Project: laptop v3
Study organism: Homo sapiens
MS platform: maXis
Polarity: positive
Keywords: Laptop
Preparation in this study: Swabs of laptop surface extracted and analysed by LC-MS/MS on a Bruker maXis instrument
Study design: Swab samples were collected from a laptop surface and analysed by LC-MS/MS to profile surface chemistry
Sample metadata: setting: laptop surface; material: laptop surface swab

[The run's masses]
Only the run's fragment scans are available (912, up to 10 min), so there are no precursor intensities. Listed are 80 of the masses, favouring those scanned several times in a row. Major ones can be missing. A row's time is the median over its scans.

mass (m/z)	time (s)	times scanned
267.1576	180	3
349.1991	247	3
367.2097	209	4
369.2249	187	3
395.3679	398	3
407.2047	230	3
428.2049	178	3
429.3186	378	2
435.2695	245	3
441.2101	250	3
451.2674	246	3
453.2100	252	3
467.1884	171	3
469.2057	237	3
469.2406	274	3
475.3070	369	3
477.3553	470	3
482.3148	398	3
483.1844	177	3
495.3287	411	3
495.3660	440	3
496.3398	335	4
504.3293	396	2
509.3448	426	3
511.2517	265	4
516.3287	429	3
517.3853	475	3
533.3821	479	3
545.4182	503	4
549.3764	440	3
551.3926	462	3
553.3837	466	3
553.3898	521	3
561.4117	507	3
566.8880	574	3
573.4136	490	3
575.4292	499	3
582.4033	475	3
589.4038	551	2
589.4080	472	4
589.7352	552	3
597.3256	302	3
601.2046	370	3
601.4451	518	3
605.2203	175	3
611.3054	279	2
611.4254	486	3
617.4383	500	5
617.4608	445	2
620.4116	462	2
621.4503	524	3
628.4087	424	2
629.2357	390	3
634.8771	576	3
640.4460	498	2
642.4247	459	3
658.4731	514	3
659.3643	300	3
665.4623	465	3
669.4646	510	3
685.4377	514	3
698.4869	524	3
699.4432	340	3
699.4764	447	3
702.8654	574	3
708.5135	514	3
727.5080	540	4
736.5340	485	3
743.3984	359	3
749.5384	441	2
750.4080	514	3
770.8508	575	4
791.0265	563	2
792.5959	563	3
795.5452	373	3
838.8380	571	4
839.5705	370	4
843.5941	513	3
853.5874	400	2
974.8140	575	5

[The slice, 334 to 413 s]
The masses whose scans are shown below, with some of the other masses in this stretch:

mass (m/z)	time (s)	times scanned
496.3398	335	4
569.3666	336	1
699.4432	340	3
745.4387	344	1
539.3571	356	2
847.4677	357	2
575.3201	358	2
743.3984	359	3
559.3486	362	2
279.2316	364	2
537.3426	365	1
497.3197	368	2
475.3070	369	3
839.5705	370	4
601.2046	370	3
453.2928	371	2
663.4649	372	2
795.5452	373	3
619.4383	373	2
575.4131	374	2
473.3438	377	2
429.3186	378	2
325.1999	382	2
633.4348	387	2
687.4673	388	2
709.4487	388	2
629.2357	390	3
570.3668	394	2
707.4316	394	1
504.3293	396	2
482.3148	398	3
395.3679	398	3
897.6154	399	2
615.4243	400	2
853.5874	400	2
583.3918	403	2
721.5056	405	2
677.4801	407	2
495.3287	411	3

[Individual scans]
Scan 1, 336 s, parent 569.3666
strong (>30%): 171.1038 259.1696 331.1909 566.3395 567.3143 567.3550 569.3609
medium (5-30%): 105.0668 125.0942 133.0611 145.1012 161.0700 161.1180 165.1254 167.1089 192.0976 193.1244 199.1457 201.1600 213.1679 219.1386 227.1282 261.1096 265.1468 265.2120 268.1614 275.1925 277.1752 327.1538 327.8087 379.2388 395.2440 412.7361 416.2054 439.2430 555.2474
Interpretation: Fragments with one fitting formula: 161.1180 C8H17O3+, 145.1012 C11H13+. Formula: undetermined. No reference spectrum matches.

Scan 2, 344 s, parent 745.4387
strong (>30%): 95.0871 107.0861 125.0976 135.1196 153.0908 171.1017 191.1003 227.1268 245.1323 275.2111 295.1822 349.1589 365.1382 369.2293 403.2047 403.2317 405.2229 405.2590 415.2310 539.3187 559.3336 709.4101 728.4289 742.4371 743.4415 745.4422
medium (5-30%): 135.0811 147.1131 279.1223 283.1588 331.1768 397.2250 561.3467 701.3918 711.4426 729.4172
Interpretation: Fragments with one fitting formula: 135.0811 C9H11O+, 107.0861 C8H11+. Formula: undetermined. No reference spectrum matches.

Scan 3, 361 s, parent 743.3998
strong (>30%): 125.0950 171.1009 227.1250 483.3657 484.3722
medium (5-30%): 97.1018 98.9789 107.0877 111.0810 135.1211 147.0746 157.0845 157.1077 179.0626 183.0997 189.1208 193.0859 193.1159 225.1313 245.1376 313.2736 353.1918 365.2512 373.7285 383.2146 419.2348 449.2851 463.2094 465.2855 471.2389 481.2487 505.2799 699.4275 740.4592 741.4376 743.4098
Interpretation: Probably PI 25:1;O2, C34H63O15P, as [M+H]+.

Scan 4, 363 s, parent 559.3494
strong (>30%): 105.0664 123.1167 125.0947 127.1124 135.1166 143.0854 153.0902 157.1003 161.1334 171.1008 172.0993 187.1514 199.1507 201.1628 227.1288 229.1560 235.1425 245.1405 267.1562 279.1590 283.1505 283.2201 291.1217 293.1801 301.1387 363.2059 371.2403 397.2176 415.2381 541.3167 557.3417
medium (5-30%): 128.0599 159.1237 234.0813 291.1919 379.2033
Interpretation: The ion is C29H51O10+. This scan alone may not settle the call. Some main peaks are unassigned, so the spectrum may be mixed.

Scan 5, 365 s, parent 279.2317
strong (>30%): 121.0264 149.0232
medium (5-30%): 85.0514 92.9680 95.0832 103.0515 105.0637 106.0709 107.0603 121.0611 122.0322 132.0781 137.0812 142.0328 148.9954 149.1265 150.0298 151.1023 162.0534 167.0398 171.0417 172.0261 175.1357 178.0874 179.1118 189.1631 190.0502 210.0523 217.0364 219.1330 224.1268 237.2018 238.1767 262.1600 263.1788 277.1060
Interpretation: Ion formula probably C18H31O2+. Some main peaks are unassigned, so the spectrum may be mixed.

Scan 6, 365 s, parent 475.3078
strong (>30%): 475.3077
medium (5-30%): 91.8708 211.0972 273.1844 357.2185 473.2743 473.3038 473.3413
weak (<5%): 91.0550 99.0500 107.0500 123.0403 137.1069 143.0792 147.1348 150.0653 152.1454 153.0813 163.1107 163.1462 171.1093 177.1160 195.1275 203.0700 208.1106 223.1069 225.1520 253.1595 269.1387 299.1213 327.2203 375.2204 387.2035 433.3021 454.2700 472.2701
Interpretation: Ion formula probably C28H43O6+. This scan alone may not settle the call.

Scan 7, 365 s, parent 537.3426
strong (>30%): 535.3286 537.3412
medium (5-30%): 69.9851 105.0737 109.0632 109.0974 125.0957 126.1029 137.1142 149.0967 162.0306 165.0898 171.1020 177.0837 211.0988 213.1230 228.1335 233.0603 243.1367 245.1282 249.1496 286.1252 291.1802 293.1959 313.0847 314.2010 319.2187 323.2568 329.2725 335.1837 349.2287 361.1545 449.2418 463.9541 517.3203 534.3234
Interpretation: Fragments with one fitting formula: 171.1020 C9H15O3+, 149.0967 C10H13O+. Formula: undetermined. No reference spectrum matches.

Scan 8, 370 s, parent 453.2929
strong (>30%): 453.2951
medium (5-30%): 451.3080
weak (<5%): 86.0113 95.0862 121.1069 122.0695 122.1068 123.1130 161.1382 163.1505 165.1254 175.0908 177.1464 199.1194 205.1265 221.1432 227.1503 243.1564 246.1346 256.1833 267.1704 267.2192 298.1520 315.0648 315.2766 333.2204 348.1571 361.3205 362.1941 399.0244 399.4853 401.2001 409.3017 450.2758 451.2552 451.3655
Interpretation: Mass differences fit CO2 to 409.3017. Fragments with one fitting formula: 95.0862 C7H11+. Formula: undetermined. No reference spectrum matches.

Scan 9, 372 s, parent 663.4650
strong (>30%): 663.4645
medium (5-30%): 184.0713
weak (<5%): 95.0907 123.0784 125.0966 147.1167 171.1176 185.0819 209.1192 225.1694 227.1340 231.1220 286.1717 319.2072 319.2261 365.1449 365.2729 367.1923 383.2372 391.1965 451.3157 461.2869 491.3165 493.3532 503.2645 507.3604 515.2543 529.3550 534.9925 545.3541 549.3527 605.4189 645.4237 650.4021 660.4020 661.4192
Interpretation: Fragments with one fitting formula: 171.1176 C13H15+, 147.1167 C11H15+, 125.0966 C8H13O+. Formula: undetermined. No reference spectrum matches.

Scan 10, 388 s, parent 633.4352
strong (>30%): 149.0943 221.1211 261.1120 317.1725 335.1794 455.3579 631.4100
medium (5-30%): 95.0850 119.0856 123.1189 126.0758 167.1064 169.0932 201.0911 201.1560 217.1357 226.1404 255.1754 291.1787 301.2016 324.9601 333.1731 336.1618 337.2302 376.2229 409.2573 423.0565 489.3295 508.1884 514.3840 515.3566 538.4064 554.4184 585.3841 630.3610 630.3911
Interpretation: Fragments with one fitting formula: 119.0856 C9H11+, 95.0850 C7H11+. Formula: undetermined. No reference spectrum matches.

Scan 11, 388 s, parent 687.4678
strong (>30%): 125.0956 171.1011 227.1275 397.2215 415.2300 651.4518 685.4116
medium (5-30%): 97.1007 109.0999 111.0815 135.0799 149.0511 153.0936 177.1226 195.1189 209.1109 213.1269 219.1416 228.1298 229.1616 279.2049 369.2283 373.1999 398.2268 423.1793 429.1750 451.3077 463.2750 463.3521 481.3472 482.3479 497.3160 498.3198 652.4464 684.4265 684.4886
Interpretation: Ion formula probably C37H67O11+.

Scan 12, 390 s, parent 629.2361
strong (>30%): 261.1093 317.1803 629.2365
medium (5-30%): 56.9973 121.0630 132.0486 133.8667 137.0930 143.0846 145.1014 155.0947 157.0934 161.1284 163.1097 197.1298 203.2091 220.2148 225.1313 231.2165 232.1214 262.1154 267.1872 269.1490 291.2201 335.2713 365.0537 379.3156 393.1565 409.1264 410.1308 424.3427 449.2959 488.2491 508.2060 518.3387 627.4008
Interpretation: Fragments with one fitting formula: 145.1014 C11H13+, 56.9973 C2HO2+. Formula: undetermined. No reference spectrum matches.

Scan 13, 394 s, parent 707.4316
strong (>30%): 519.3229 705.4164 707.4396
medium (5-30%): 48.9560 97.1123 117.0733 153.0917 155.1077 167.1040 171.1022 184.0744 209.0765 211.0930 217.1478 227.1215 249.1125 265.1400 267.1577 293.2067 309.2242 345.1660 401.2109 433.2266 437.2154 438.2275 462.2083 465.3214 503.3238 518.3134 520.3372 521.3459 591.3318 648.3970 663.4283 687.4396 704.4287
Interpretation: Fragments with one fitting formula: 171.1022 C9H15O3+, 153.0917 C9H13O2+. Formula: undetermined. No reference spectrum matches.

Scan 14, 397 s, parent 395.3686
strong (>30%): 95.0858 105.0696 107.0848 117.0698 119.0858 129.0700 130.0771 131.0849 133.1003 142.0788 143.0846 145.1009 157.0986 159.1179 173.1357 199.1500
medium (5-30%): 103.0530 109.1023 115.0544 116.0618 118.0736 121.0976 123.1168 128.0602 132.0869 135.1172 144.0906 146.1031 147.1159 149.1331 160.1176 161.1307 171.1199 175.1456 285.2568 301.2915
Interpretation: Ion C29H47+, likely [M+H-2H2O]+ of C29H50O2; structure open. Confidence 0.83. Likely class: Steroids and steroid derivatives.
Fragment ions:
- m/z 285.2568 C21H33+
- m/z 149.1331 C11H17+
- m/z 147.1159 C11H15+
- m/z 145.1009 C11H13+
- m/z 143.0846 C11H11+
- m/z 135.1172 C10H15+
- m/z 133.1003 C10H13+
- m/z 131.0849 C10H11+
- m/z 130.0771 C10H10+•
- m/z 129.0700 C10H9+
- m/z 123.1168 C9H15+
- m/z 119.0858 C9H11+
- m/z 117.0698 C9H9+
- m/z 116.0618 C9H8+•
- m/z 115.0544 C9H7+
- m/z 107.0848 C8H11+
- m/z 105.0696 C8H9+
- m/z 95.0858 C7H11+

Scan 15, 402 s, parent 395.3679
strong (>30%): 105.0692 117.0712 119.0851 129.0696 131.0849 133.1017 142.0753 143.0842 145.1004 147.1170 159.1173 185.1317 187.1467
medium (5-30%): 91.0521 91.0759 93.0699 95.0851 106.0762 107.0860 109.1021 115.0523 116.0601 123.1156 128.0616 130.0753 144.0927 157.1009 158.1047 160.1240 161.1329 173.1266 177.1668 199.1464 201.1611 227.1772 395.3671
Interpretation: Ion C29H47+, likely [M+H-2H2O]+ of C29H50O2; structure open. This scan alone may not settle the call. Confidence 0.71.
Fragment ions:
- m/z 395.3671 precursor
- m/z 185.1317 C14H17+
- m/z 161.1329 C12H17+
- m/z 160.1240 C12H16+•
- m/z 159.1173 C12H15+
- m/z 157.1009 C12H13+
- m/z 147.1170 C11H15+
- m/z 145.1004 C11H13+
- m/z 144.0927 C11H12+•
- m/z 133.1017 C10H13+
- m/z 131.0849 C10H11+
- m/z 129.0696 C10H9+
- m/z 128.0616 C10H8+•
- m/z 119.0851 C9H11+
- m/z 109.1021 C8H13+
- m/z 107.0860 C8H11+
- m/z 105.0692 C8H9+
- m/z 95.0851 C7H11+
- m/z 93.0699 C7H9+
Structure candidates, most likely first:
- Ikshusterol, CCC(CCC(C)C1CCC2C3C(O)C=C4CC(O)CCC4(C)C3CCC12C)C(C)C as [M+H-2H2O]+ 12%
- CCC(C=CC(C)C1CCC2C3CC=C4C=CCCC4(C)C3CCC12C)C(C)C as [M+H]+ 10%
- CCC(C=CC(C)C1CCC2C3C=CC45CC4CCC5(C)C3CCC12C)C(C)C as [M+H]+ 4%
- other 74%

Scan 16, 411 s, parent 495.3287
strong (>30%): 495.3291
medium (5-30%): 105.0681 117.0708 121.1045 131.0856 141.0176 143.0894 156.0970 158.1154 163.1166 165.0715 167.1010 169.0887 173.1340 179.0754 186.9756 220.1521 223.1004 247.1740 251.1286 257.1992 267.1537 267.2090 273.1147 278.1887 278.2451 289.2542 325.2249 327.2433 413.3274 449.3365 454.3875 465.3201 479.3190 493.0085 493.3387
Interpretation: Mass differences fit CH2O to 465.3201. Fragments with one fitting formula: 131.0856 C10H11+, 117.0708 C9H9+. Formula: undetermined. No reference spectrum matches.

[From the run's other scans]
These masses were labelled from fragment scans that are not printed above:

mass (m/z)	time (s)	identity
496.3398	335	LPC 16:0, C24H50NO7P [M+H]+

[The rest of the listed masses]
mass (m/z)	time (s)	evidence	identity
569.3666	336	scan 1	unknown
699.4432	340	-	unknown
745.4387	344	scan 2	unknown
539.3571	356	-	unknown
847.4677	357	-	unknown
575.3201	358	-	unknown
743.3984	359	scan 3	likely PI 25:1;O2, C34H63O15P [M+H]+
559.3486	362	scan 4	probably C29H51O10+ (the spectrum may be mixed)
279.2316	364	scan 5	tentatively C18H31O2+ (the spectrum may be mixed)
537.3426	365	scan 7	unknown
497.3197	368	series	probably a PEG-type polymer or detergent, in a series with steps of C2H4O
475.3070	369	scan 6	tentatively C28H43O6+, in a PEG-type series, so probably a contaminant
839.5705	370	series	probably a PEG-type polymer or detergent, in a series with steps of C2H4O
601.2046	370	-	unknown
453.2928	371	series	probably a PEG-type polymer or detergent, in a series with steps of C2H4O
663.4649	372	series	probably a PEG-type polymer or detergent, in a series with steps of C2H4O
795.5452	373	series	probably a PEG-type polymer or detergent, in a series with steps of C2H4O
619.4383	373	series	probably a PEG-type polymer or detergent, in a series with steps of C2H4O
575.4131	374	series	probably a PEG-type polymer or detergent, in a series with steps of C2H4O
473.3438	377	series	probably a PEG-type polymer or detergent, in a series with steps of C2H4O
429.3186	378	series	probably a PEG-type polymer or detergent, in a series with steps of C2H4O
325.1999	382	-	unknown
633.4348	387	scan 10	unknown
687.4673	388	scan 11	tentatively C37H67O11+
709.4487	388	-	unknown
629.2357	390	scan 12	unknown
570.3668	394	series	probably a PEG-type polymer or detergent, in a series with steps of C2H4O
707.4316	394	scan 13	unknown
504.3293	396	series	probably a PEG-type polymer or detergent, in a series with steps of C2H4O
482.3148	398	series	probably a PEG-type polymer or detergent, in a series with steps of C2H4O
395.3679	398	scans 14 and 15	probably C29H50O2 [M+H-2H2O]+
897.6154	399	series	probably a PEG-type polymer or detergent, in a series with steps of C2H4O
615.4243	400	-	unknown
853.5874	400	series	probably a PEG-type polymer or detergent, in a series with steps of C2H4O
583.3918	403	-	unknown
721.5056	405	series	probably a PEG-type polymer or detergent, in a series with steps of C2H4O
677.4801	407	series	probably a PEG-type polymer or detergent, in a series with steps of C2H4O
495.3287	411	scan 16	unknown